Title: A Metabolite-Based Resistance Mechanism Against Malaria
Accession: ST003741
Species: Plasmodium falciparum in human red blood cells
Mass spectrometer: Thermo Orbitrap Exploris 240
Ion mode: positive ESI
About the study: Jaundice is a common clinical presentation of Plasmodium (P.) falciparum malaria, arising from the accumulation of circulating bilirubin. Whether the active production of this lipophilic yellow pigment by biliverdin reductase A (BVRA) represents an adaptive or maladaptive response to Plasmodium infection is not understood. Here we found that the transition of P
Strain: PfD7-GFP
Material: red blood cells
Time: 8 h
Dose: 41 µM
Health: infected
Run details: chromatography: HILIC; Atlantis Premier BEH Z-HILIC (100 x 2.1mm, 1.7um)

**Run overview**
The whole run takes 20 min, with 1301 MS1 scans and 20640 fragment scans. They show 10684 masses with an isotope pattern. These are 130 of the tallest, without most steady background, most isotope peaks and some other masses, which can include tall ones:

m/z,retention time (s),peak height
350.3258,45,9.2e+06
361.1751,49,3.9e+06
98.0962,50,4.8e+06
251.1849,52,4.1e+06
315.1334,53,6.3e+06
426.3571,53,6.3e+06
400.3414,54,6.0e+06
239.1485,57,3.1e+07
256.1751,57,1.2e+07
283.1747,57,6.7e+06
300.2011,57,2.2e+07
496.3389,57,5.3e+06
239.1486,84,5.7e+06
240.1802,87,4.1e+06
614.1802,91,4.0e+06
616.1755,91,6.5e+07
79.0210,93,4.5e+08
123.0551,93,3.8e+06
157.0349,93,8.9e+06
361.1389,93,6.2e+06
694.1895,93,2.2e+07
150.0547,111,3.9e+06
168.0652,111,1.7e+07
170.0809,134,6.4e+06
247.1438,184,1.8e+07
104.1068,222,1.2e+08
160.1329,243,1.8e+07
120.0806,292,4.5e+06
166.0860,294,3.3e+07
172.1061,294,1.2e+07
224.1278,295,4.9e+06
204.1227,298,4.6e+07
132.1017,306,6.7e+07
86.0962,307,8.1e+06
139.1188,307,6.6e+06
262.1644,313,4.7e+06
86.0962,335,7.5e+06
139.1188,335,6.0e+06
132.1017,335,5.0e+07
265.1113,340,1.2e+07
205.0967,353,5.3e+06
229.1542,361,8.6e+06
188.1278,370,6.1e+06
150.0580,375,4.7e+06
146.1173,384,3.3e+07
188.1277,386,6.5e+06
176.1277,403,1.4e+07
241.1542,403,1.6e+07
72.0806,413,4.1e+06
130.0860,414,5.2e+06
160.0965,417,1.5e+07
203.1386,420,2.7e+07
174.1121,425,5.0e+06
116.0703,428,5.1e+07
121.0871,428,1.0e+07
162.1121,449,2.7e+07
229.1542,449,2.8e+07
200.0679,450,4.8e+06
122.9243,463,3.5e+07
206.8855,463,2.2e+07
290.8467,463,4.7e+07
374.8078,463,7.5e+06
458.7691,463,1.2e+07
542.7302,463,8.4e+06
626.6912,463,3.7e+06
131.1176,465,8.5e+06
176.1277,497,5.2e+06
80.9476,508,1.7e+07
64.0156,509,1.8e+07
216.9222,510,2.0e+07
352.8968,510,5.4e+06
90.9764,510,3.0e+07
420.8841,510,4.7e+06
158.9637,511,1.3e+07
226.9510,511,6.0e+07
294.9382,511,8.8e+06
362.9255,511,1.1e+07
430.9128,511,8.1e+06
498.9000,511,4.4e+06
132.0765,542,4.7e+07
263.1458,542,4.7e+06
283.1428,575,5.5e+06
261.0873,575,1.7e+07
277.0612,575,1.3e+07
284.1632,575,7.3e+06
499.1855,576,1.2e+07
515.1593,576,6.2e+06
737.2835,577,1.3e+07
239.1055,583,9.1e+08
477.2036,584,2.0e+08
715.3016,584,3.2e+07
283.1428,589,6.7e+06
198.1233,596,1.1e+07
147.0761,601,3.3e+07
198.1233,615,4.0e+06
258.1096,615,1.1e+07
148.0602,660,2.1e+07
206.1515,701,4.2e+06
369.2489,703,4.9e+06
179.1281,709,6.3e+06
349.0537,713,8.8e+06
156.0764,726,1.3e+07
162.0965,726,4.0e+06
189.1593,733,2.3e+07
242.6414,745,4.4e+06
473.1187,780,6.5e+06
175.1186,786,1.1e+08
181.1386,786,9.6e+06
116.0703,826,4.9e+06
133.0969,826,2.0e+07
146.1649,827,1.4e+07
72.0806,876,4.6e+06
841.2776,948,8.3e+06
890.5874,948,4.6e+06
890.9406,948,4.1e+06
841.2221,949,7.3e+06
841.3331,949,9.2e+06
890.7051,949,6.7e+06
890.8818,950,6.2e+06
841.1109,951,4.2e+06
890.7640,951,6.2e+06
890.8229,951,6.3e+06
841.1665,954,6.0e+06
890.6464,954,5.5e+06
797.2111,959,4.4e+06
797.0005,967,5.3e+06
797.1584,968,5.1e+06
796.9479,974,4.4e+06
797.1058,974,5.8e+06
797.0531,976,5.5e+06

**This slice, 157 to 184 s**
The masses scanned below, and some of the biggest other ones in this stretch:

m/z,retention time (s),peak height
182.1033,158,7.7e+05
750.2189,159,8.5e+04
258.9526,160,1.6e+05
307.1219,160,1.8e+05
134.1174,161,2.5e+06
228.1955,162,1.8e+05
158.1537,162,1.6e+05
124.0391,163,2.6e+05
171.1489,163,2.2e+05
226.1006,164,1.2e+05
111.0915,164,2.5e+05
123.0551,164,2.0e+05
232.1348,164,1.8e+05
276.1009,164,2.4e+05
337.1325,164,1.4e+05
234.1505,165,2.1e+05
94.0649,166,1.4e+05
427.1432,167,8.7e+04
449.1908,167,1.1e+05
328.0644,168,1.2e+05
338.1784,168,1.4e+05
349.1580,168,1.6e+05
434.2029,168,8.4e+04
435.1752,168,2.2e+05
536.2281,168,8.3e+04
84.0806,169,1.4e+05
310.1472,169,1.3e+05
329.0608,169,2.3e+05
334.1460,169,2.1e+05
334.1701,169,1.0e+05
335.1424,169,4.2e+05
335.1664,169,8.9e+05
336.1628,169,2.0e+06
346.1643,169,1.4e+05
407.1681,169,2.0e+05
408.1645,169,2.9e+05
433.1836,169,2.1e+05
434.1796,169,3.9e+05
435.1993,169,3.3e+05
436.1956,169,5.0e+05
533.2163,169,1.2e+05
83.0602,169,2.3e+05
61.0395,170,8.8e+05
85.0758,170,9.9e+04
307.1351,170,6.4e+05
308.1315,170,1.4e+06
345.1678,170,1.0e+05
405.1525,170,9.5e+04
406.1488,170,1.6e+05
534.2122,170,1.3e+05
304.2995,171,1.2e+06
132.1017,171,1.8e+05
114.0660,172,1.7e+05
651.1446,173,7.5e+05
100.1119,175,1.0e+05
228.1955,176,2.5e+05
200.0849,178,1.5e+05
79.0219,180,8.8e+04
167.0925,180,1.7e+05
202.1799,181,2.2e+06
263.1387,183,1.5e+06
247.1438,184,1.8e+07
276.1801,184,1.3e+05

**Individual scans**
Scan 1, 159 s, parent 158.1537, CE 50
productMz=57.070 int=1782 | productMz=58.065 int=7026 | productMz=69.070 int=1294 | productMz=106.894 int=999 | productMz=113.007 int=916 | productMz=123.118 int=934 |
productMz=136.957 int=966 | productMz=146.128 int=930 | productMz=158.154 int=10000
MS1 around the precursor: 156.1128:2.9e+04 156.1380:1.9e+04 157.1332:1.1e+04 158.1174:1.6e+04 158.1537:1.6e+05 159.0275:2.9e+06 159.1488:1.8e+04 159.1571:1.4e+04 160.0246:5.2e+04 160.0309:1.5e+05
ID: Losses from the precursor: H2O + NH3 to 123.118. Likely 2,2,6,6-Tetramethyl-4-piperidinol, CC1(C)CC(O)CC(C)(C)N1 (C9H19NO, [M+H]+).
Structure candidates for C9H19NO [M+H]+, most likely first: 2,2,6,6-Tetramethyl-4-piperidinol, CC1(C)CC(O)CC(C)(C)N1, p=70%; none of these, p=30%

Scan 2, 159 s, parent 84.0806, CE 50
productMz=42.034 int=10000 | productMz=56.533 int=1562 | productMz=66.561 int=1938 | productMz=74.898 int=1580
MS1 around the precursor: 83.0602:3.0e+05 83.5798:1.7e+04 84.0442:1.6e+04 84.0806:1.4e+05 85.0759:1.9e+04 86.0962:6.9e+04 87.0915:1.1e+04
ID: Losses from the precursor: C3H6 to 42.034. C5H10N+; most likely C5H9N as [M+H]+. No structure assigned. A better scan would help confirm this.
Structure candidates for C5H9N [M+H]+, most likely first: Pentanenitrile, CCCCC#N, p=13%; Isovaleronitrile, CC(C)CC#N, p=3%; none of these, p=84%

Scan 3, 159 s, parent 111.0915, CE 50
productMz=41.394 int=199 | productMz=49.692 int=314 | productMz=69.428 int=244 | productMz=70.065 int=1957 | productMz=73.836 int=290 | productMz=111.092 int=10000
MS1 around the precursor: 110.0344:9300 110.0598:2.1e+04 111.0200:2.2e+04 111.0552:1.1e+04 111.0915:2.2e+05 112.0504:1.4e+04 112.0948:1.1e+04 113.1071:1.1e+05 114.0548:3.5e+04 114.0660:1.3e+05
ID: Ion formula C6H11N2+; adduct and structure open. A better scan would help confirm this.

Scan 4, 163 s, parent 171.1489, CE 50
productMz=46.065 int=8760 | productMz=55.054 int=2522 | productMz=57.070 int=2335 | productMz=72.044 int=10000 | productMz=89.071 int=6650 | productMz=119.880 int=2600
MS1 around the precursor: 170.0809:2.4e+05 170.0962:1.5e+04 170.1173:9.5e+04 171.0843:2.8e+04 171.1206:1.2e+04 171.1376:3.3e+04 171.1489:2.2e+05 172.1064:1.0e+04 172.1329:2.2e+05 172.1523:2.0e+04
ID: Best structure, with high confidence: 3-Cyclohexyl-1,1-dimethylurea, CN(C)C(=O)NC1CCCCC1 (C9H18N2O, [M+H]+). Class: Organic carbonic acids and derivatives.
Structure candidates for C9H18N2O [M+H]+, most likely first: 3-Cyclohexyl-1,1-dimethylurea, CN(C)C(=O)NC1CCCCC1, p=90%; none of these, p=10%

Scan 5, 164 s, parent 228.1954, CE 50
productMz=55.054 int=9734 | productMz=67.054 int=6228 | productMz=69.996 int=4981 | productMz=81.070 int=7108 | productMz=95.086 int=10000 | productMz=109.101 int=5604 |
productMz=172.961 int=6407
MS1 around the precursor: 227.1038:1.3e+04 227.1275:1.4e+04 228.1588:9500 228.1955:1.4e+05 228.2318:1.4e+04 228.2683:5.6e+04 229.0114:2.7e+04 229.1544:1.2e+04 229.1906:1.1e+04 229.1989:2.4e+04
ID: Ion formula C13H26NO2+; adduct and structure open.

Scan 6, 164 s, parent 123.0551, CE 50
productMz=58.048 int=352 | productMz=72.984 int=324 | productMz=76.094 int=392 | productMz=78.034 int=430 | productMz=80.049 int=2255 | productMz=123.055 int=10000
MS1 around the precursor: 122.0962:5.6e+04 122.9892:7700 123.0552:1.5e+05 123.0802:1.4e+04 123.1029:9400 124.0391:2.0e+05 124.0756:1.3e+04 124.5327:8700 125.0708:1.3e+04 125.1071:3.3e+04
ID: C6H7N2O+; most likely C6H6N2O as [M+H]+. No structure assigned.
Structure candidates for C6H6N2O [M+H]+, most likely first: Nicotinamide, NC(=O)c1cccnc1, p=37%; Isonicotinamide, NC(=O)c1ccncc1, p=6%; 4H-pyrrolo[1,2-e][1,2,5]oxadiazine, C1=NOc2cccn2C1, p=3%; none of these, p=54%

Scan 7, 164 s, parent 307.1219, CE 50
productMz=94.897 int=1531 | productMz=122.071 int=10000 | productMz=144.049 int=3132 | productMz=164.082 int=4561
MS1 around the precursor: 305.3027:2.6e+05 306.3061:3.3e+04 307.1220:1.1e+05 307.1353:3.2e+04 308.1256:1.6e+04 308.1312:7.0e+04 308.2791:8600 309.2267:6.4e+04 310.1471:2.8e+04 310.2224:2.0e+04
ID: Ion formula C14H19N4O2S+; adduct and structure open.
Structure candidates for C14H19N4O2S [M]+, most likely first: CC(=O)Nc1ccc(C[n+]2csc(CCO)c2C)c(N)n1, p=8%; CC(=O)OCCc1sc[n+](Cc2cnc(C)nc2N)c1C, p=4%; none of these, p=88%

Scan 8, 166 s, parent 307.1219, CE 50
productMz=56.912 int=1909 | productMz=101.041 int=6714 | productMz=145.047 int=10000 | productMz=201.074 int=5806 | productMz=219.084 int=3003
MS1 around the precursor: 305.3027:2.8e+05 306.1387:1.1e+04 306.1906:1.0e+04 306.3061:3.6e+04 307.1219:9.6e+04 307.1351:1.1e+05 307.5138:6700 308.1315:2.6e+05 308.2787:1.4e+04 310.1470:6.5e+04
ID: Ion formula C14H19N4O2S+; adduct and structure open. A better scan would help confirm this. The spectrum may be mixed.

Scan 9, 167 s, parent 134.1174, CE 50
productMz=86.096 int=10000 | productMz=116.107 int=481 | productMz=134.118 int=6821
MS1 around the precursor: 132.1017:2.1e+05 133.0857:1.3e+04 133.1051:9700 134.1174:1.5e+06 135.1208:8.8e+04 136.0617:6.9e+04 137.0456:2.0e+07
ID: Ion formula C6H16NO2+; adduct and structure open. Class: Organonitrogen compounds.

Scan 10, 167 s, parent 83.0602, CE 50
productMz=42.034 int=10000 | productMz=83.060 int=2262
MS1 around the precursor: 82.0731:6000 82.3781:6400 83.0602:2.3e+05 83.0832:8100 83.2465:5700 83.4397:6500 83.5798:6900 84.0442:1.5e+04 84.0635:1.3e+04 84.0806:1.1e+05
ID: Ion formula C4H7N2+; adduct and structure open.

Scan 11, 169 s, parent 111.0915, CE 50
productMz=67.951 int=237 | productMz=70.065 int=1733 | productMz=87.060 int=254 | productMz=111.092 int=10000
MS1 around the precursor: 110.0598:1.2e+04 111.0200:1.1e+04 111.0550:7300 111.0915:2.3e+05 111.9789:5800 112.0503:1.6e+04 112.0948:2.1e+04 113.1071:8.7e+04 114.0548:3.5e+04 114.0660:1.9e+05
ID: Ion formula C6H11N2+; adduct and structure open.

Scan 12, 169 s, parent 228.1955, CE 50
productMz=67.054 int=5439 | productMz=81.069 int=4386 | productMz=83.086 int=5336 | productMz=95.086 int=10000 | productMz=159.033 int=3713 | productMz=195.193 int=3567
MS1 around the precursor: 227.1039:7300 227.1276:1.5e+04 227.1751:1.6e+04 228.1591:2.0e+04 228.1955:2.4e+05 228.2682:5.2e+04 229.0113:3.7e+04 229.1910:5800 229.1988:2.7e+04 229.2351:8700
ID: Ion formula C13H26NO2+; adduct and structure open.

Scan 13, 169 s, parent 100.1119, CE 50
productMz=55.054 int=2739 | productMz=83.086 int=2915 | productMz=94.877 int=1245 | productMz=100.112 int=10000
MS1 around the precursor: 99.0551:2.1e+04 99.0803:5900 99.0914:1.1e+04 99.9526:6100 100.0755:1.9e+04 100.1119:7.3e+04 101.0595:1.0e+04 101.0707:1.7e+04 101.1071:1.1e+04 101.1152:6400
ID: Ion formula C6H14N+; adduct and structure open.

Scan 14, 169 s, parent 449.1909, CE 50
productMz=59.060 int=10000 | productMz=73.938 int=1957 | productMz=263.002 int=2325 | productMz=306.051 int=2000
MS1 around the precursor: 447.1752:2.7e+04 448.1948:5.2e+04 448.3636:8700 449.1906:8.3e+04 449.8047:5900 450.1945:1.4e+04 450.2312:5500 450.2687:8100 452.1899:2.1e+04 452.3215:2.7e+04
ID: Ion formula probably C22H29N2O8+. This ion alone may not settle the call.

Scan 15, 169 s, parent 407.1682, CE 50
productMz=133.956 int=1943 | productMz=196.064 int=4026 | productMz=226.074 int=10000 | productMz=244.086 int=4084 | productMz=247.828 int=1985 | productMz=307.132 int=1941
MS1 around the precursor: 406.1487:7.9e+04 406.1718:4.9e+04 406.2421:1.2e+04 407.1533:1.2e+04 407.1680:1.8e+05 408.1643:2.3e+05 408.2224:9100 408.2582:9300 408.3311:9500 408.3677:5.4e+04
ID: Candidate ion formulas, none certain: C15H28N4O7P+ 0.29. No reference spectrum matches.

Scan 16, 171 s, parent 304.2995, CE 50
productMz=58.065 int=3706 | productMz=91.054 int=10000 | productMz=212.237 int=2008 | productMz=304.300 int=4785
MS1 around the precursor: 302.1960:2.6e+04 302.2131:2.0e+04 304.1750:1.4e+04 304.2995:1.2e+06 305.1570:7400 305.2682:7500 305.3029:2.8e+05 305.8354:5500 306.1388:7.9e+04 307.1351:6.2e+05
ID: [M]+ of C21H38N: Benzododecinium, CCCCCCCCCCCC[N+](C)(C)Cc1ccccc1, or an isomer much like it. Class: Benzene and substituted derivatives.

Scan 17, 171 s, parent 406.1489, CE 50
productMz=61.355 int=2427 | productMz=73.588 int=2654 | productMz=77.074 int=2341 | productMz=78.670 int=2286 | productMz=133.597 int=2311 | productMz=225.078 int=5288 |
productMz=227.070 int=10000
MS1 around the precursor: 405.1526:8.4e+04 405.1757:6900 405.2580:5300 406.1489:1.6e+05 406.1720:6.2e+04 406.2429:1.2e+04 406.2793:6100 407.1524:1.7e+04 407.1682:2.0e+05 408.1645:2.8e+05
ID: Ion formula probably C20H24NO8+.

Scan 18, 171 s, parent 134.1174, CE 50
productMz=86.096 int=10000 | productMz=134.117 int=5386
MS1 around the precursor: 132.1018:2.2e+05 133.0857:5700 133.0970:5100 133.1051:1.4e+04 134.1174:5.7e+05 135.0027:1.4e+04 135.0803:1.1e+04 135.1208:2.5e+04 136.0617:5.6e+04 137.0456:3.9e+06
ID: Ion formula C6H16NO2+; adduct and structure open. Class: Organonitrogen compounds.

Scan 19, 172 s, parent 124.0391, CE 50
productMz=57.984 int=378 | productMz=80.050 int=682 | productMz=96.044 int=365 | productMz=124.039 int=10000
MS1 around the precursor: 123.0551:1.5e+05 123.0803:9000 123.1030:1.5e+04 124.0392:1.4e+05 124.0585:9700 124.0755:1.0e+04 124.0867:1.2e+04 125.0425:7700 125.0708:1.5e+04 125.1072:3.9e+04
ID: Ion formula C6H6NO2+; adduct and structure open. May be an in-source fragment.

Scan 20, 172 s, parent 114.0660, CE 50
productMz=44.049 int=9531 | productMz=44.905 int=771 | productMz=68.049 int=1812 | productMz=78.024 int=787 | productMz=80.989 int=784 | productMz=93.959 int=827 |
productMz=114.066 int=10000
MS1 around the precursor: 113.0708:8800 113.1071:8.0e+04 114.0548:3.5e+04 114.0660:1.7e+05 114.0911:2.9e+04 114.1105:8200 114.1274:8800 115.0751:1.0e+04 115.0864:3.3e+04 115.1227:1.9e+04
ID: C4H8N3O+; most likely C4H7N3O as [M+H]+. No structure assigned.
Structure candidates for C4H7N3O [M+H]+, most likely first: Creatinine, CN1CC(=O)NC1=N, p=34%; none of these, p=66%

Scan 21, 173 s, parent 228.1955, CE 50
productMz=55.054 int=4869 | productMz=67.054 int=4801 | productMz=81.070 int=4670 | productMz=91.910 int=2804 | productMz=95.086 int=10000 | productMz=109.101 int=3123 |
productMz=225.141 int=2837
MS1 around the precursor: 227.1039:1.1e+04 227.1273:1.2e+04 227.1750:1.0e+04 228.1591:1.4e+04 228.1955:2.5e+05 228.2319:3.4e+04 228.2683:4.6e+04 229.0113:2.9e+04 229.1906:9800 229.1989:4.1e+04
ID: Ion formula C13H26NO2+; adduct and structure open.

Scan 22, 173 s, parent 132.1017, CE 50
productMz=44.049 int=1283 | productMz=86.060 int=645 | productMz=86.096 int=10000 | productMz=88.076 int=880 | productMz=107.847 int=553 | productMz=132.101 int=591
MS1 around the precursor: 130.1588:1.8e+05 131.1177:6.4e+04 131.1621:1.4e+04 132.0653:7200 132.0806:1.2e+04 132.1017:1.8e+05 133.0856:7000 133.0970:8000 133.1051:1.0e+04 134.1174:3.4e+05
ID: C6H14NO2+; most likely C6H13NO2 as [M+H]+. No structure assigned. Class: Carboxylic acids and derivatives.
Structure candidates for C6H13NO2 [M+H]+, most likely first: Leucine, CC(C)CC(N)C(=O)O, p=14%; none of these, p=86%

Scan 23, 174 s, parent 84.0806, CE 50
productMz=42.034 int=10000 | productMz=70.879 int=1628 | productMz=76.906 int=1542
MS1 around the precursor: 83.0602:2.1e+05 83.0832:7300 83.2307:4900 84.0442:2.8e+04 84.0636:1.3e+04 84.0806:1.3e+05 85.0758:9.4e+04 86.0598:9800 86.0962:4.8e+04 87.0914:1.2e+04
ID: Ion formula C5H10N+; adduct and structure open. May be an in-source fragment.

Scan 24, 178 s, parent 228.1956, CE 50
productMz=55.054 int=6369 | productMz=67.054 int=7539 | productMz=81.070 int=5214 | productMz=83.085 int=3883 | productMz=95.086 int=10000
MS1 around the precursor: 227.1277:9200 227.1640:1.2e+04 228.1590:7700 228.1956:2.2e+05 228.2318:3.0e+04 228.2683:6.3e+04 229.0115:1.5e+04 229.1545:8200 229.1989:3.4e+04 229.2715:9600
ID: Ion formula C13H26NO2+; adduct and structure open.

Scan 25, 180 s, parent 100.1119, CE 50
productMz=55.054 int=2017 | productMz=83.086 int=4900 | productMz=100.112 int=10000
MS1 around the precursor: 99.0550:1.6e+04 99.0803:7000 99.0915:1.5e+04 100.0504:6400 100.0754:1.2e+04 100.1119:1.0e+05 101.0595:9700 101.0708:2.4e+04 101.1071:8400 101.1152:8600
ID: Ion formula C6H14N+; adduct and structure open.

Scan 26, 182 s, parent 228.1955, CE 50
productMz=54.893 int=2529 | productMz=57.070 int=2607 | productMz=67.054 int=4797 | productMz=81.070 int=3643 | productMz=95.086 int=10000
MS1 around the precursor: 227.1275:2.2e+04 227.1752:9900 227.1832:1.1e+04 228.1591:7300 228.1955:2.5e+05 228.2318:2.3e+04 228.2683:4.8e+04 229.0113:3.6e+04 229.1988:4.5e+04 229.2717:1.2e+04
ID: Ion formula C13H26NO2+; adduct and structure open.

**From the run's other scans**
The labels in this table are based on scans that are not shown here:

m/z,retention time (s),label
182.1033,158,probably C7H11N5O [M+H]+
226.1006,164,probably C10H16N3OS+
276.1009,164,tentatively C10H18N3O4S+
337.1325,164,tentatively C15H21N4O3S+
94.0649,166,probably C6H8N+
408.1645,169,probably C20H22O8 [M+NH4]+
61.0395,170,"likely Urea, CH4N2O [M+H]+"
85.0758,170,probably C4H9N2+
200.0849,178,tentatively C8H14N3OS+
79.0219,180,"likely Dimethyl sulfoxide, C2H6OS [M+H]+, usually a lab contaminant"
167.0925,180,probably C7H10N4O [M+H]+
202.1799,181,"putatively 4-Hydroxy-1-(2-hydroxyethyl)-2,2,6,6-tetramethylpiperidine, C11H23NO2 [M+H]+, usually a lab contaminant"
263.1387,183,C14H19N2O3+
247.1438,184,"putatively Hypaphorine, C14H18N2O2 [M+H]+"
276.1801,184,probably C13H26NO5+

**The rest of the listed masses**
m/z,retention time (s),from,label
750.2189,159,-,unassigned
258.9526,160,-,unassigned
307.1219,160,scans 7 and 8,C14H19N4O2S+
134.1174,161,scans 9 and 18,C6H16NO2+
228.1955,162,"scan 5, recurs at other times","C13H26NO2+ (perhaps background, or a peak's tail)"
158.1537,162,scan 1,"likely 2,2,6,6-Tetramethyl-4-piperidinol, C9H19NO [M+H]+, usually a lab contaminant"
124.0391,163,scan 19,C6H6NO2+
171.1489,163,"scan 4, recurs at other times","3-Cyclohexyl-1,1-dimethylurea, C9H18N2O [M+H]+ (perhaps background, or a peak's tail)"
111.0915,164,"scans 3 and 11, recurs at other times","probably C6H11N2+ (perhaps background, or a peak's tail)"
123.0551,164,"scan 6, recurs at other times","probably C6H6N2O [M+H]+ (perhaps background, or a peak's tail)"
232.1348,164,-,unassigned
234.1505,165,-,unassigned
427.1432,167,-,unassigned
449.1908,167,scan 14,tentatively C22H29N2O8+
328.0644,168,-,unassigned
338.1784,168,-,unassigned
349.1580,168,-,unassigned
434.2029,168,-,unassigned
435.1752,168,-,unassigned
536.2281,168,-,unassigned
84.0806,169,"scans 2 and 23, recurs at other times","probably C5H9N [M+H]+ (perhaps background, or a peak's tail)"
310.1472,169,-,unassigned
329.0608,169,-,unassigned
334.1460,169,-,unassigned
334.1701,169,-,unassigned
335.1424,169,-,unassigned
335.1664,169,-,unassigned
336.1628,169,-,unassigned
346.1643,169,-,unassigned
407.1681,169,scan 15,unassigned
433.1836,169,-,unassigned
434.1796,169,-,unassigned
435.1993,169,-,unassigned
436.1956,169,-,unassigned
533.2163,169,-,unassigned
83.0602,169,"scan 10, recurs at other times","C4H7N2+ (perhaps background, or a peak's tail)"
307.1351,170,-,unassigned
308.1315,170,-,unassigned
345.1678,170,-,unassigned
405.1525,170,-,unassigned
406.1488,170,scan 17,tentatively C20H24NO8+
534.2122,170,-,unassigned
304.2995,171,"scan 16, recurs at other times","Benzododecinium or an isomer, C21H38N [M]+, usually a lab contaminant (perhaps background, or a peak's tail)"
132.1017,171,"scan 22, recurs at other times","probably C6H13NO2 [M+H]+ (perhaps background, or a peak's tail)"
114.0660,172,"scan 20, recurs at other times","probably C4H7N3O [M+H]+ (perhaps background, or a peak's tail)"
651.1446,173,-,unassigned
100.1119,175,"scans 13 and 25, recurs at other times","C6H14N+ (perhaps background, or a peak's tail)"
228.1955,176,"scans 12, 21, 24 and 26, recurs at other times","C13H26NO2+ (perhaps background, or a peak's tail)"